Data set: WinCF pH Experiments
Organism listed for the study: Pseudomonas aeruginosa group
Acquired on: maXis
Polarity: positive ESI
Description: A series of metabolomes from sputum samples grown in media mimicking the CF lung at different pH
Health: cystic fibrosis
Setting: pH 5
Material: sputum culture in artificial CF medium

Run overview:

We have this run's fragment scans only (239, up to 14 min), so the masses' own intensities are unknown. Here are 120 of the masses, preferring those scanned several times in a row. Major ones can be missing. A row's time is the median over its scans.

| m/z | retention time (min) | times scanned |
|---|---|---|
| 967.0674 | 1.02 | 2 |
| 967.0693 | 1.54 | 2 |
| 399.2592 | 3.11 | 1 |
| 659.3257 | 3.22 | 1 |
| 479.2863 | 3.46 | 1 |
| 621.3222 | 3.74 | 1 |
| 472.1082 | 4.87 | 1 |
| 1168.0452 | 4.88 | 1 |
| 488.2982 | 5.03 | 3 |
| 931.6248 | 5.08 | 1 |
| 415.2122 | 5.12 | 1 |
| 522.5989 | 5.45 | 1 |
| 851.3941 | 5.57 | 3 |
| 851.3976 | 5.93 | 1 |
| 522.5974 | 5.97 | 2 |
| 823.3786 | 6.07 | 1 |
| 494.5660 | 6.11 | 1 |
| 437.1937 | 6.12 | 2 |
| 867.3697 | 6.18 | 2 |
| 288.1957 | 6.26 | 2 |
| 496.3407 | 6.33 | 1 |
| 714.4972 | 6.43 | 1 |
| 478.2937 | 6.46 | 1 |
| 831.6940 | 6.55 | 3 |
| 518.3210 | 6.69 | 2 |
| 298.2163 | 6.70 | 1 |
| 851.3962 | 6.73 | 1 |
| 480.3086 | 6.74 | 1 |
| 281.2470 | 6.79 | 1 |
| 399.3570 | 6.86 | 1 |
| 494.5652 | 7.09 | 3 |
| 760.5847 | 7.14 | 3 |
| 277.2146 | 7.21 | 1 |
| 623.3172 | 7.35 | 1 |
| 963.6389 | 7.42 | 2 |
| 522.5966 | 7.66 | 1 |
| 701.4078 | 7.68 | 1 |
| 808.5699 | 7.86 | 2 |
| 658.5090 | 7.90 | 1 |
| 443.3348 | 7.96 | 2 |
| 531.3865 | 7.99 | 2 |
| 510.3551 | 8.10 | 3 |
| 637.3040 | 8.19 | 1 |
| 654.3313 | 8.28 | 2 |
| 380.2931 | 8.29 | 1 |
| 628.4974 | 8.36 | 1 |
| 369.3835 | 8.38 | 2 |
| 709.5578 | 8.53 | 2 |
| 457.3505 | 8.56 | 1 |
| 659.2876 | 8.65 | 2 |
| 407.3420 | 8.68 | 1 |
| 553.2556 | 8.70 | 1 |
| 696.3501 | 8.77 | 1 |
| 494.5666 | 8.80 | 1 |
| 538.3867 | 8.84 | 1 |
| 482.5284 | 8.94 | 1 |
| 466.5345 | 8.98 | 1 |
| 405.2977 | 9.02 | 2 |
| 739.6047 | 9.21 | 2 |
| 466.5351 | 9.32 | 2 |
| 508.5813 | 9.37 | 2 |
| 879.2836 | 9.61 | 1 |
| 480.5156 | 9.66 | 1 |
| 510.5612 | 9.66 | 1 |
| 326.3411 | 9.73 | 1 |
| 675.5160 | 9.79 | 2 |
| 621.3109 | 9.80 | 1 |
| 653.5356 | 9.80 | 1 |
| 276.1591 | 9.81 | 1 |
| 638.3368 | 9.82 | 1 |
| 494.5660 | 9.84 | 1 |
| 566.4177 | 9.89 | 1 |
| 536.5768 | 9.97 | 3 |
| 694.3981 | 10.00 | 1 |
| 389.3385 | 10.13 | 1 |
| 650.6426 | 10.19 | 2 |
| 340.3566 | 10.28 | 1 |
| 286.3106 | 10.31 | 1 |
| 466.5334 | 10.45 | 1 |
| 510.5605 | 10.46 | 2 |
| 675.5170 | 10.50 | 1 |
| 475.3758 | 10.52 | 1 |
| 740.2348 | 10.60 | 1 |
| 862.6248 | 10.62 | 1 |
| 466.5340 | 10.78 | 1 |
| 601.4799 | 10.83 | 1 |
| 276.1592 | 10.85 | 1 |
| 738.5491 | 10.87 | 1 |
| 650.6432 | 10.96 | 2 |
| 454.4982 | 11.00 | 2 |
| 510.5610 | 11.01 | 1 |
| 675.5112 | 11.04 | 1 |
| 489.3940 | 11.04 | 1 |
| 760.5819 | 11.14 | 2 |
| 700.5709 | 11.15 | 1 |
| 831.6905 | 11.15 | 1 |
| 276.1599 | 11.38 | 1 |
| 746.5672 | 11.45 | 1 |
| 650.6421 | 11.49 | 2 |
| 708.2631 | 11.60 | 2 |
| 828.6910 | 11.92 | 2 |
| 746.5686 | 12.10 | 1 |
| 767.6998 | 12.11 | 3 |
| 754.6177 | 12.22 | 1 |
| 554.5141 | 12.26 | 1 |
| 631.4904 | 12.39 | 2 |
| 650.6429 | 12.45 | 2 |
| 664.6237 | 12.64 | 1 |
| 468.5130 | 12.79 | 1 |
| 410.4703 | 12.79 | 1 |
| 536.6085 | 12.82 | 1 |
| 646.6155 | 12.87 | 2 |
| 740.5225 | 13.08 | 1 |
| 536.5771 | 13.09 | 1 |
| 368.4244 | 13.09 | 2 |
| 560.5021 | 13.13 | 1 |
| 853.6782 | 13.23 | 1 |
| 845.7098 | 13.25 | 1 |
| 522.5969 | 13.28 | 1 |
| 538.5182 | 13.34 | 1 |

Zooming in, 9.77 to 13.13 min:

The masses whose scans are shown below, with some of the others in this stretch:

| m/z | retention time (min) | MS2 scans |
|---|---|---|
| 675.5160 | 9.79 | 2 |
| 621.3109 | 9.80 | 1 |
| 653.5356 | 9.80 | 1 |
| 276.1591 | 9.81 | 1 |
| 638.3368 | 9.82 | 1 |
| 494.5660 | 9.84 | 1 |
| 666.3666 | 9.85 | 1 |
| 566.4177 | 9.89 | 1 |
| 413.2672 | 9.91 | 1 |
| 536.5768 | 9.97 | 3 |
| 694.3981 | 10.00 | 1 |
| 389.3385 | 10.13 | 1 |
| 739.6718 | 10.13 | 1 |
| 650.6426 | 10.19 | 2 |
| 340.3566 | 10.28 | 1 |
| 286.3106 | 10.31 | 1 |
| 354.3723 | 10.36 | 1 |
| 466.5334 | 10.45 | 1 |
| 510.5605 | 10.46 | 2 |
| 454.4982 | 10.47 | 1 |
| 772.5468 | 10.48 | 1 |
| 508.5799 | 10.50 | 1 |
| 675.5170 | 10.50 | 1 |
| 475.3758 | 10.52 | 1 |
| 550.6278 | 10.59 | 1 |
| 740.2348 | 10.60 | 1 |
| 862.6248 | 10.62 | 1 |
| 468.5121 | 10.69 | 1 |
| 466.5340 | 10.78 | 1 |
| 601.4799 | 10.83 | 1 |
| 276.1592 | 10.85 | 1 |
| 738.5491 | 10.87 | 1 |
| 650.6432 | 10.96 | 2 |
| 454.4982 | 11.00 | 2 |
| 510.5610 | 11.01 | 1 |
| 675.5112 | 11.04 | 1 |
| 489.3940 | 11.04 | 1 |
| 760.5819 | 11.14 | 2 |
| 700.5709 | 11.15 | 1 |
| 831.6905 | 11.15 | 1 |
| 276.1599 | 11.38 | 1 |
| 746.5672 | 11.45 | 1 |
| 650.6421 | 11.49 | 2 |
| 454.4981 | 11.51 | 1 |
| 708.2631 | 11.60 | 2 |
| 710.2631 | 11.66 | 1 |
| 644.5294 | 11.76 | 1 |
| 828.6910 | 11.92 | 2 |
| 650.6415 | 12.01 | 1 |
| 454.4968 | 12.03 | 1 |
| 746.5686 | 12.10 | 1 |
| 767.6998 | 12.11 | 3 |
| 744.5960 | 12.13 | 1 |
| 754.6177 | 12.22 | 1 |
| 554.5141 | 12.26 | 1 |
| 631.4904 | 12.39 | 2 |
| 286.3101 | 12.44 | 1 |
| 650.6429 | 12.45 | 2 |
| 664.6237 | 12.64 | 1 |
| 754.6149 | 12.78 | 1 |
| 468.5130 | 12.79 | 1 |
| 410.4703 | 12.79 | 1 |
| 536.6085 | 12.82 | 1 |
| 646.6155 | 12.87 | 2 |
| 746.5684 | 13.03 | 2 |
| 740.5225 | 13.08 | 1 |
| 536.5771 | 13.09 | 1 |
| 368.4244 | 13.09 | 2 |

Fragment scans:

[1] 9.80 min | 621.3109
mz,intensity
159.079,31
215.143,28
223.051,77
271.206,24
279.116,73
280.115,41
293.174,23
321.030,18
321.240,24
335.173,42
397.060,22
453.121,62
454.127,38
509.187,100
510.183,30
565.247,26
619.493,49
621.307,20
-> [M+H]+ of C33H50O7P2; a weak lead is CC(C)(C)c1ccc(OP2OCC3(CO2)COP(=O)(Oc2ccc(C(C)(C)C)cc2C(C)(C)C)OC3)c(C(C)(C)C)c1 or something close to it.
Possible structures for C33H50O7P2 [M+H]+ (probability): CC(C)(C)c1ccc(OP2OCC3(CO2)COP(=O)(Oc2ccc(C(C)(C)C)cc2C(C)(C)C)OC3)c(C(C)(C)C)c1 34% | not listed 66%
Annotated peaks: 159.079: C11H11O+ | 215.143: C15H19O+ | 223.051: C11H12O3P+ | 271.206: C19H27O+ | 293.174: C17H25O4+ | 335.173: C12H33O6P2+ | 397.060: C17H19O7P2+ | 453.121: C21H27O7P2+ loss of C12H24 | 509.187: C25H35O7P2+ loss of C8H16 | 565.247: C29H43O7P2+ loss of C4H8 | 621.307: C33H51O7P2+ precursor

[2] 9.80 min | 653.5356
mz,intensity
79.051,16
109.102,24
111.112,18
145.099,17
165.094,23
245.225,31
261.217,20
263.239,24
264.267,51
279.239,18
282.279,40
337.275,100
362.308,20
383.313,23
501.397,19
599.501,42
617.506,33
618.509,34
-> Best ion formula, uncertain: C39H73O7+. A better scan would help confirm this. Some main peaks are unassigned, so the spectrum may be mixed.

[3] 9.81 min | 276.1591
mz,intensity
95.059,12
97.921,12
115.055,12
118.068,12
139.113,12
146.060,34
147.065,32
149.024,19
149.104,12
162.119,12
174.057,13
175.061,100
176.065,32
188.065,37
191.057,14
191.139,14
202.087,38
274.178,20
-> C16H22NO3+; most likely C16H21NO3 as [M+H]+. No structure assigned. Some main peaks are unassigned, so the spectrum may be mixed.

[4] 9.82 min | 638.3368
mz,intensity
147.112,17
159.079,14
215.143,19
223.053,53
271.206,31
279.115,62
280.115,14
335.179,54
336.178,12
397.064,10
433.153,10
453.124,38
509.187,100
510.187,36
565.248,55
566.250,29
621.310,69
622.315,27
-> Appears at about the same time as scan 1, and the two masses fit one molecule, C33H50O7P2, as [M+H]+ there and [M+NH4]+ here. [M+NH4]+ of C33H50O7P2; best candidate, uncertain: CC(C)(C)c1ccc(OP2OCC3(CO2)COP(=O)(Oc2ccc(C(C)(C)C)cc2C(C)(C)C)OC3)c(C(C)(C)C)c1.
Possible structures for C33H50O7P2 [M+NH4]+ (probability): CC(C)(C)c1ccc(OP2OCC3(CO2)COP(=O)(Oc2ccc(C(C)(C)C)cc2C(C)(C)C)OC3)c(C(C)(C)C)c1 52% | not listed 48%
Annotated peaks: 159.079: C11H11O+ | 215.143: C15H19O+ | 271.206: C19H27O+ | 433.153: C19H31O7P2+ | 453.124: C21H27O7P2+ loss of C12H27N | 509.187: C25H35O7P2+ loss of C8H19N | 565.248: C29H43O7P2+ loss of C4H11N | 621.310: C33H51O7P2+ loss of NH3

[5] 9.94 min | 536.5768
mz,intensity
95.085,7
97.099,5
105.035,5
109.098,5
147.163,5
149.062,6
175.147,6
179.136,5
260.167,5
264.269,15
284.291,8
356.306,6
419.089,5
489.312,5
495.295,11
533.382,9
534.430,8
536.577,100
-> Best ion formula, uncertain: C36H74NO+. A better scan would help confirm this.

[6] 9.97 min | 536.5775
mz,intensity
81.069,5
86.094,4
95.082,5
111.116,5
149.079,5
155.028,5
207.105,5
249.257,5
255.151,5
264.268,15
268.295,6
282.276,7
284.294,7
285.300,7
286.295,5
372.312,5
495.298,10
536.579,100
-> Best ion formula, uncertain: C36H74NO+. A better scan would help confirm this.

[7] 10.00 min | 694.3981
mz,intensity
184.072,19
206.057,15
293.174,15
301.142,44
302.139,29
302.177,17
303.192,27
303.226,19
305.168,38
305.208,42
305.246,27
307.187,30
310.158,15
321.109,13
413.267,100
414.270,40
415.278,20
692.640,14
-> Formula: undetermined. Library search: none.

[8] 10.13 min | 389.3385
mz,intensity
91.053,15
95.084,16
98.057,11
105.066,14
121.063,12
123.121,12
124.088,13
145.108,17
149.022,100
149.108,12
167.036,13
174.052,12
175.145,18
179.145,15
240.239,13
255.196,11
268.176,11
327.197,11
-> By mass alone: 105.066 C3H9N2O2+. Formula: undetermined. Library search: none.

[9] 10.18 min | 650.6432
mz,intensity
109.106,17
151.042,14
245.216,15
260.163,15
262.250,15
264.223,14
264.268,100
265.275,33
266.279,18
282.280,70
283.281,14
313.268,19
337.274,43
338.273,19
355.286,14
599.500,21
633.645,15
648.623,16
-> [M+H]+ of Cer 18:1;O2/24:0, C42H83NO3 (rule-based lipid annotation).
Annotated peaks: 264.268: C18H34N+ | 282.280: C18H36NO+ | 337.274: C21H37O3+

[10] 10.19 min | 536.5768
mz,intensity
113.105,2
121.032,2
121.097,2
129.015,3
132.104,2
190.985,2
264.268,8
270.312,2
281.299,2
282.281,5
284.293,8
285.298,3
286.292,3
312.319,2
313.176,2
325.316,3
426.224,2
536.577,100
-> Best ion formula, uncertain: C36H74NO+.

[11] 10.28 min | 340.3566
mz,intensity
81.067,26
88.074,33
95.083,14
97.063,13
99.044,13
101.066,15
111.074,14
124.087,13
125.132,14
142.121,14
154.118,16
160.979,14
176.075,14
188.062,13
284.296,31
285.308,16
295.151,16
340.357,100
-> Best ion formula, uncertain: C22H46NO+. A better scan would help confirm this. Some main peaks are unassigned, so the spectrum may be mixed.

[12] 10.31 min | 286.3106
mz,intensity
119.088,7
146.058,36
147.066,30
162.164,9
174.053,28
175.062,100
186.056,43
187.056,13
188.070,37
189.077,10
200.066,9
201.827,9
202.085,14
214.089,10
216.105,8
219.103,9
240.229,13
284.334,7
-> Best ion formula, uncertain: C18H40NO+. Some main peaks are unassigned, so the spectrum may be mixed.

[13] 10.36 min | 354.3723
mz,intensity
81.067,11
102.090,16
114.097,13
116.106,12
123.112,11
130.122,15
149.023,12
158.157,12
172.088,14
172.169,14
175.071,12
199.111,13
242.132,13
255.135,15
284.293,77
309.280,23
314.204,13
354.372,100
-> Best ion formula, uncertain: C23H48NO+.

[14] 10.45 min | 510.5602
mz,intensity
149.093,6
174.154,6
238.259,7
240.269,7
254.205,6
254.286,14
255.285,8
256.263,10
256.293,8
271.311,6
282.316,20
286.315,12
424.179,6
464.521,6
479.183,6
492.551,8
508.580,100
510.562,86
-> Best ion formula, uncertain: C34H72NO+.

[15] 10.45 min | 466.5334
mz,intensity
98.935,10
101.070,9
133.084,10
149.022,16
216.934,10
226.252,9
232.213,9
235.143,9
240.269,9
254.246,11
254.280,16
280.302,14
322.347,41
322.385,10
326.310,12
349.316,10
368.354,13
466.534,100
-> Best ion formula, uncertain: C32H68N+. A better scan would help confirm this. Some main peaks are unassigned, so the spectrum may be mixed.

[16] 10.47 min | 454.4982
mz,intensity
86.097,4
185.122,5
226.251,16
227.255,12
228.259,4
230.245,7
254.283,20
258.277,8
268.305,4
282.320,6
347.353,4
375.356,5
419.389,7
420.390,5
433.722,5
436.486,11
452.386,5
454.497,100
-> Best ion formula, uncertain: C30H64NO+.

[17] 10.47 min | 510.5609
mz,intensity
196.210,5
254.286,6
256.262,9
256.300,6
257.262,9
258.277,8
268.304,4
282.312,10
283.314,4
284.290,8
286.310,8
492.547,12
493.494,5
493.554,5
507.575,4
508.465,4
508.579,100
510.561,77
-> Best ion formula, uncertain: C34H72NO+.

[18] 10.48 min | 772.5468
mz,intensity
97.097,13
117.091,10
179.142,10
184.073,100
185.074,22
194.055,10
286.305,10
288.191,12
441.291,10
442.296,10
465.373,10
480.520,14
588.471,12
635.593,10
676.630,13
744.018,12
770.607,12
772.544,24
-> Tentatively the lipid PC 34:3;O (C42H78NO9P, [M+H]+).
Annotated peaks: 117.091: C6H13O2+ | 179.142: C12H19O+ | 588.471: C33H67NO5P+ loss of C9H12O4 | 635.593: C41H79O4+ loss of CNO5P | 772.544: C42H79NO9P+ precursor

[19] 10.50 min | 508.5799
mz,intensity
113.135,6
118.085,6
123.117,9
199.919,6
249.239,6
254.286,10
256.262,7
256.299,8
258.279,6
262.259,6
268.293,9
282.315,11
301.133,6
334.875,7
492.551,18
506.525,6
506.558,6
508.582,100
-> Best ion formula, uncertain: C35H74N+. A better scan would help confirm this.

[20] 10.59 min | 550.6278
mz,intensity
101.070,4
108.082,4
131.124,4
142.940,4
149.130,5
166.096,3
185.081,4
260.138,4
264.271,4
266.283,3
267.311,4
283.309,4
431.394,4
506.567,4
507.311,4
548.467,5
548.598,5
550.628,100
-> Best ion formula, uncertain: C38H80N+. A better scan would help confirm this.

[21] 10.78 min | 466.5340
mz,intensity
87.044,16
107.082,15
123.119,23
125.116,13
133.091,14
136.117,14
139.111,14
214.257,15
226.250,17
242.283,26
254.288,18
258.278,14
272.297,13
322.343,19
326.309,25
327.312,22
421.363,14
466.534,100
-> Best ion formula, uncertain: C32H68N+. Some main peaks are unassigned, so the spectrum may be mixed.

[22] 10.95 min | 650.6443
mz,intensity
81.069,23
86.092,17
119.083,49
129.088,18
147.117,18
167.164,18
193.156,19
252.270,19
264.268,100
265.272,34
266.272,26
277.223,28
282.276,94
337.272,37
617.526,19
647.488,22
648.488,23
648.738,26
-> Level 3: Cer 18:1;O2/24:0 | C42H83NO3 | [M+H]+.
Annotated peaks: 81.069: C6H9+ | 147.117: C11H15+ | 252.270: C17H34N+ | 264.268: C18H34N+ | 337.272: C21H37O3+

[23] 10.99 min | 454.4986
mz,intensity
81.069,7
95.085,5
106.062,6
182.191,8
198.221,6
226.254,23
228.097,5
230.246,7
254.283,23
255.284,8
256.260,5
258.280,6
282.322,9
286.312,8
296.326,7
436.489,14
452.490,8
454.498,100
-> Best ion formula, uncertain: C30H64NO+.

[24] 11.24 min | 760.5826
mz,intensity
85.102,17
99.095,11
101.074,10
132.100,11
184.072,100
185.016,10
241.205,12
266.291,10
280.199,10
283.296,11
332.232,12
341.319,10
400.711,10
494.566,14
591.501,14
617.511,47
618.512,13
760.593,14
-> Level 3: PC 34:1 | C42H82NO8P | [M+H]+.
Annotated peaks: 332.232: C21H32O3+• | 341.319: C25H41+ | 494.566: C34H72N+ | 617.511: C39H69O5+ | 760.593: C42H83NO8P+ precursor

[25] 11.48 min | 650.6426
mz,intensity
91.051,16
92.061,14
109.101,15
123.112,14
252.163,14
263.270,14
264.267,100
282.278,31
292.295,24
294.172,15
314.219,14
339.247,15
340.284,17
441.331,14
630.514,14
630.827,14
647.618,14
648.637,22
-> Lipid: Cer 18:1;O2/24:0 (C42H83NO3, [M+H]+). Double-bond positions are not determined.
Annotated peaks: 92.061: C7H8+• | 109.101: C8H13+ | 264.267: C18H34N+ | 282.278: C18H36NO+ | 340.284: C20H38NO3+

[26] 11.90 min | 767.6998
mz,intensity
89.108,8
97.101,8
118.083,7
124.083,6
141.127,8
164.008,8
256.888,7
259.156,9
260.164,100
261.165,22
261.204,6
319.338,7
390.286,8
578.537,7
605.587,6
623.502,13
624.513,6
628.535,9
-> By mass alone: 97.101 C7H13+, 89.108 C4H13N2+. Formula: undetermined. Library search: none.

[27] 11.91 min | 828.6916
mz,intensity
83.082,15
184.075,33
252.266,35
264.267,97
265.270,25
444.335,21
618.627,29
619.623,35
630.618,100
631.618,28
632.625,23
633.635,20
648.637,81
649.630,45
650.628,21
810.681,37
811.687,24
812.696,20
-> Neutral losses: H2O to 810.681. Formula: undetermined. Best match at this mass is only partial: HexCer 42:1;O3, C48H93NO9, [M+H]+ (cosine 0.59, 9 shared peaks).

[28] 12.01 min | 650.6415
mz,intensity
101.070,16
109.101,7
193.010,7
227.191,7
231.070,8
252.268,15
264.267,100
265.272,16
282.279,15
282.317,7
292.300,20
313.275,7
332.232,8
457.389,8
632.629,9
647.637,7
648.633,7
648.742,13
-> The fragments point to ceramide: Cer 18:1;O2/24:0, C42H83NO3, [M+H]+.
Annotated peaks: 109.101: C8H13+ | 252.268: C17H34N+ | 264.267: C18H34N+ | 282.279: C18H36NO+ | 292.300: C20H38N+ | 313.275: C19H37O3+ | 632.629: C42H82NO2+ loss of H2O

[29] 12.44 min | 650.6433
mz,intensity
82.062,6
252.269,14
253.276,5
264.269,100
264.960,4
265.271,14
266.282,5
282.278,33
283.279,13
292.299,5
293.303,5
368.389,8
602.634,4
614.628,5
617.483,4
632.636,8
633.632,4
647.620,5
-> Level 3: Cer 18:1;O2/24:0 | C42H83NO3 | [M+H]+.
Annotated peaks: 252.269: C17H34N+ | 264.269: C18H34N+ | 282.278: C18H36NO+ | 292.299: C20H38N+ | 368.389: C24H50NO+ | 632.636: C42H82NO2+ loss of H2O

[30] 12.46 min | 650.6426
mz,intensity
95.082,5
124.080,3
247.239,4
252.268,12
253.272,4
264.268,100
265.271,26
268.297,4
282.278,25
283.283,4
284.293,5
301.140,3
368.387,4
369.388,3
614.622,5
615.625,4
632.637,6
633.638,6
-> Lipid: Cer 18:1;O2/24:0 (C42H83NO3, [M+H]+). Double-bond positions are not determined.
Annotated peaks: 252.268: C17H34N+ | 264.268: C18H34N+ | 282.278: C18H36NO+ | 284.293: C18H38NO+ | 614.622: C42H80NO+ loss of 2 H2O | 632.637: C42H82NO2+ loss of H2O

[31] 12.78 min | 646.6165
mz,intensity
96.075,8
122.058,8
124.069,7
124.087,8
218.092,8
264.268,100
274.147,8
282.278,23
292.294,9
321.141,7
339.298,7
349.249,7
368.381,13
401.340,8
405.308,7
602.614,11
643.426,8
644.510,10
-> ceramide; Cer 18:1;O2/24:2; C42H79NO3; [M+H]+.
Annotated peaks: 264.268: C18H34N+ | 282.278: C18H36NO+

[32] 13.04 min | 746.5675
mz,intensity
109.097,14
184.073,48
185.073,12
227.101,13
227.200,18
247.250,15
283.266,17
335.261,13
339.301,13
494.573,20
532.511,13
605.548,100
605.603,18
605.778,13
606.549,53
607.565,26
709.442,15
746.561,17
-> The ion is C41H81NO8P+. Likely class: Glycerophospholipids.
Annotated peaks: 227.200: C14H27O2+ | 335.261: C24H33N+• | 532.511: C35H66NO2+ | 605.548: C39H73O4+ loss of C2H8NO4P | 607.565: C39H75O4+ loss of C2H6NO4P | 746.561: C41H81NO8P+ precursor

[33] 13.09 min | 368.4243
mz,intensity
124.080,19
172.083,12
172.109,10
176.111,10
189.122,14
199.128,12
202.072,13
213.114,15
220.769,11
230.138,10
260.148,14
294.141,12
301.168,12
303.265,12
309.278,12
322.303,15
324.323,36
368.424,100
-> Best ion formula, uncertain: C25H54N+. Some main peaks are unassigned, so the spectrum may be mixed.

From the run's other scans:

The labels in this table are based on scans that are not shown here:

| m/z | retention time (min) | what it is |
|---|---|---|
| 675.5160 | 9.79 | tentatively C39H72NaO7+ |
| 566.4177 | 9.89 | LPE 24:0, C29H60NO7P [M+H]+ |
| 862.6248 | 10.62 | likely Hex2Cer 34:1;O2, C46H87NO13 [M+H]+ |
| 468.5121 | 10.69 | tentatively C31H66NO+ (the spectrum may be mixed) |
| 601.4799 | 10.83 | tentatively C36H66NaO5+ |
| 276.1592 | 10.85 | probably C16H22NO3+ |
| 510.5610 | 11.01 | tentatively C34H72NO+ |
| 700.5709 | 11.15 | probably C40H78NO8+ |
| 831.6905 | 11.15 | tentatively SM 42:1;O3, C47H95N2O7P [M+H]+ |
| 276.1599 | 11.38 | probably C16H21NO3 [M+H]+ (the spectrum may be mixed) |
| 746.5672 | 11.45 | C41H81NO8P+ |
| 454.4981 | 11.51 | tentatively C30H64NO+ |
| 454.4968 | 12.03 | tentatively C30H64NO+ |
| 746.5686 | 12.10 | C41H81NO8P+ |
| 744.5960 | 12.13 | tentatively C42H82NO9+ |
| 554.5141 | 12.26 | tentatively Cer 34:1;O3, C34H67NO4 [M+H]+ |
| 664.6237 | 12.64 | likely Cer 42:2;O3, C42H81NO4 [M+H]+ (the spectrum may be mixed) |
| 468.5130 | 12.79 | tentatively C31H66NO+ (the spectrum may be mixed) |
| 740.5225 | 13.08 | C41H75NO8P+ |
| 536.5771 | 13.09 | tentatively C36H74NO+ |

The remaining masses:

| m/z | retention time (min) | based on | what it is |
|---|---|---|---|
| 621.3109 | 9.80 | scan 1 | tentatively CC(C)(C)c1ccc(OP2OCC3(CO2)COP(=O)(Oc2ccc(C(C)(C)C)cc2C(C)(C)C)OC3)c(C(C)(C)C)c1 or an isomer, C33H50O7P2 [M+H]+, usually a lab contaminant |
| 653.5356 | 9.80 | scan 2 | tentatively C39H73O7+ (the spectrum may be mixed) |
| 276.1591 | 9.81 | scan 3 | probably C16H21NO3 [M+H]+ (the spectrum may be mixed) |
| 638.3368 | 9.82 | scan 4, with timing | probably [M+NH4]+ of the molecule that gives 621.3109 (C33H50O7P2), usually a lab contaminant |
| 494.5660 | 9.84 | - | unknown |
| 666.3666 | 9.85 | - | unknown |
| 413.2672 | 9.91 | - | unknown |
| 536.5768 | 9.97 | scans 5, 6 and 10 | tentatively C36H74NO+ |
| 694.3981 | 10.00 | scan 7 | unknown |
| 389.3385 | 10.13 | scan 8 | unknown |
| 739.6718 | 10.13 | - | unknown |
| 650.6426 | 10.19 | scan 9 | Cer 18:1;O2/24:0, C42H83NO3 [M+H]+ |
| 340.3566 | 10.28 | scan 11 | tentatively C22H46NO+ (the spectrum may be mixed) |
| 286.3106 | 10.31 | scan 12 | tentatively C18H40NO+ (the spectrum may be mixed) |
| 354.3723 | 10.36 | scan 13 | tentatively C23H48NO+ |
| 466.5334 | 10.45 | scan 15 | tentatively C32H68N+ (the spectrum may be mixed) |
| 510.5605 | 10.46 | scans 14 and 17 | tentatively C34H72NO+ |
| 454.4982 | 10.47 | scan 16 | tentatively C30H64NO+ |
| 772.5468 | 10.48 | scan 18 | tentatively PC 34:3;O, C42H78NO9P [M+H]+ |
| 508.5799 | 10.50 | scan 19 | tentatively C35H74N+ |
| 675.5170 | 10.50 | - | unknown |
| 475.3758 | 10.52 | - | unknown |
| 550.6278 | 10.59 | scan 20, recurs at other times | tentatively C38H80N+ (perhaps background, or a peak's tail) |
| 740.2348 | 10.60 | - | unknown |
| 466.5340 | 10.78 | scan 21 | tentatively C32H68N+ (the spectrum may be mixed) |
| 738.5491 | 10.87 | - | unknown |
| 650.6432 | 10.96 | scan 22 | Cer 18:1;O2/24:0, C42H83NO3 [M+H]+ |
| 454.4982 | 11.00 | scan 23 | tentatively C30H64NO+ |
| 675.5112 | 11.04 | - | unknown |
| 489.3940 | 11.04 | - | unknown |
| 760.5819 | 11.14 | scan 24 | PC 34:1, C42H82NO8P [M+H]+ |
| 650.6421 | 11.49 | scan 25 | Cer 18:1;O2/24:0, C42H83NO3 [M+H]+ |
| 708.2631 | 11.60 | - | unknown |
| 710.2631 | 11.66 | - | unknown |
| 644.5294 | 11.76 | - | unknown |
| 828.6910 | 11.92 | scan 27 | unknown |
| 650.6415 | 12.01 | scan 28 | Cer 18:1;O2/24:0, C42H83NO3 [M+H]+ |
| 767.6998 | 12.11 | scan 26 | unknown |
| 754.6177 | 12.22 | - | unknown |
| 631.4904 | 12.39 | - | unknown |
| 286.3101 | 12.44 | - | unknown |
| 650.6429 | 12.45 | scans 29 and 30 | Cer 18:1;O2/24:0, C42H83NO3 [M+H]+ |
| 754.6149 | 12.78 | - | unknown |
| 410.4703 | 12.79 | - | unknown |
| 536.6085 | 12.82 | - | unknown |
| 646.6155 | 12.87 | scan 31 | Cer 18:1;O2/24:2, C42H79NO3 [M+H]+ |
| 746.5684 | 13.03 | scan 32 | C41H81NO8P+ |
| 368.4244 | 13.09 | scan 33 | tentatively C25H54N+ (the spectrum may be mixed) |

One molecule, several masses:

- At 9.80 min, 2 masses probably come from one molecule, tentatively CC(C)(C)c1ccc(OP2OCC3(CO2)COP(=O)(Oc2ccc(C(C)(C)C)cc2C(C)(C)C)OC3)c(C(C)(C)C)c1 or an isomer (C33H50O7P2), usually a lab contaminant: 621.3109 [M+H]+ and 638.3368 [M+NH4]+.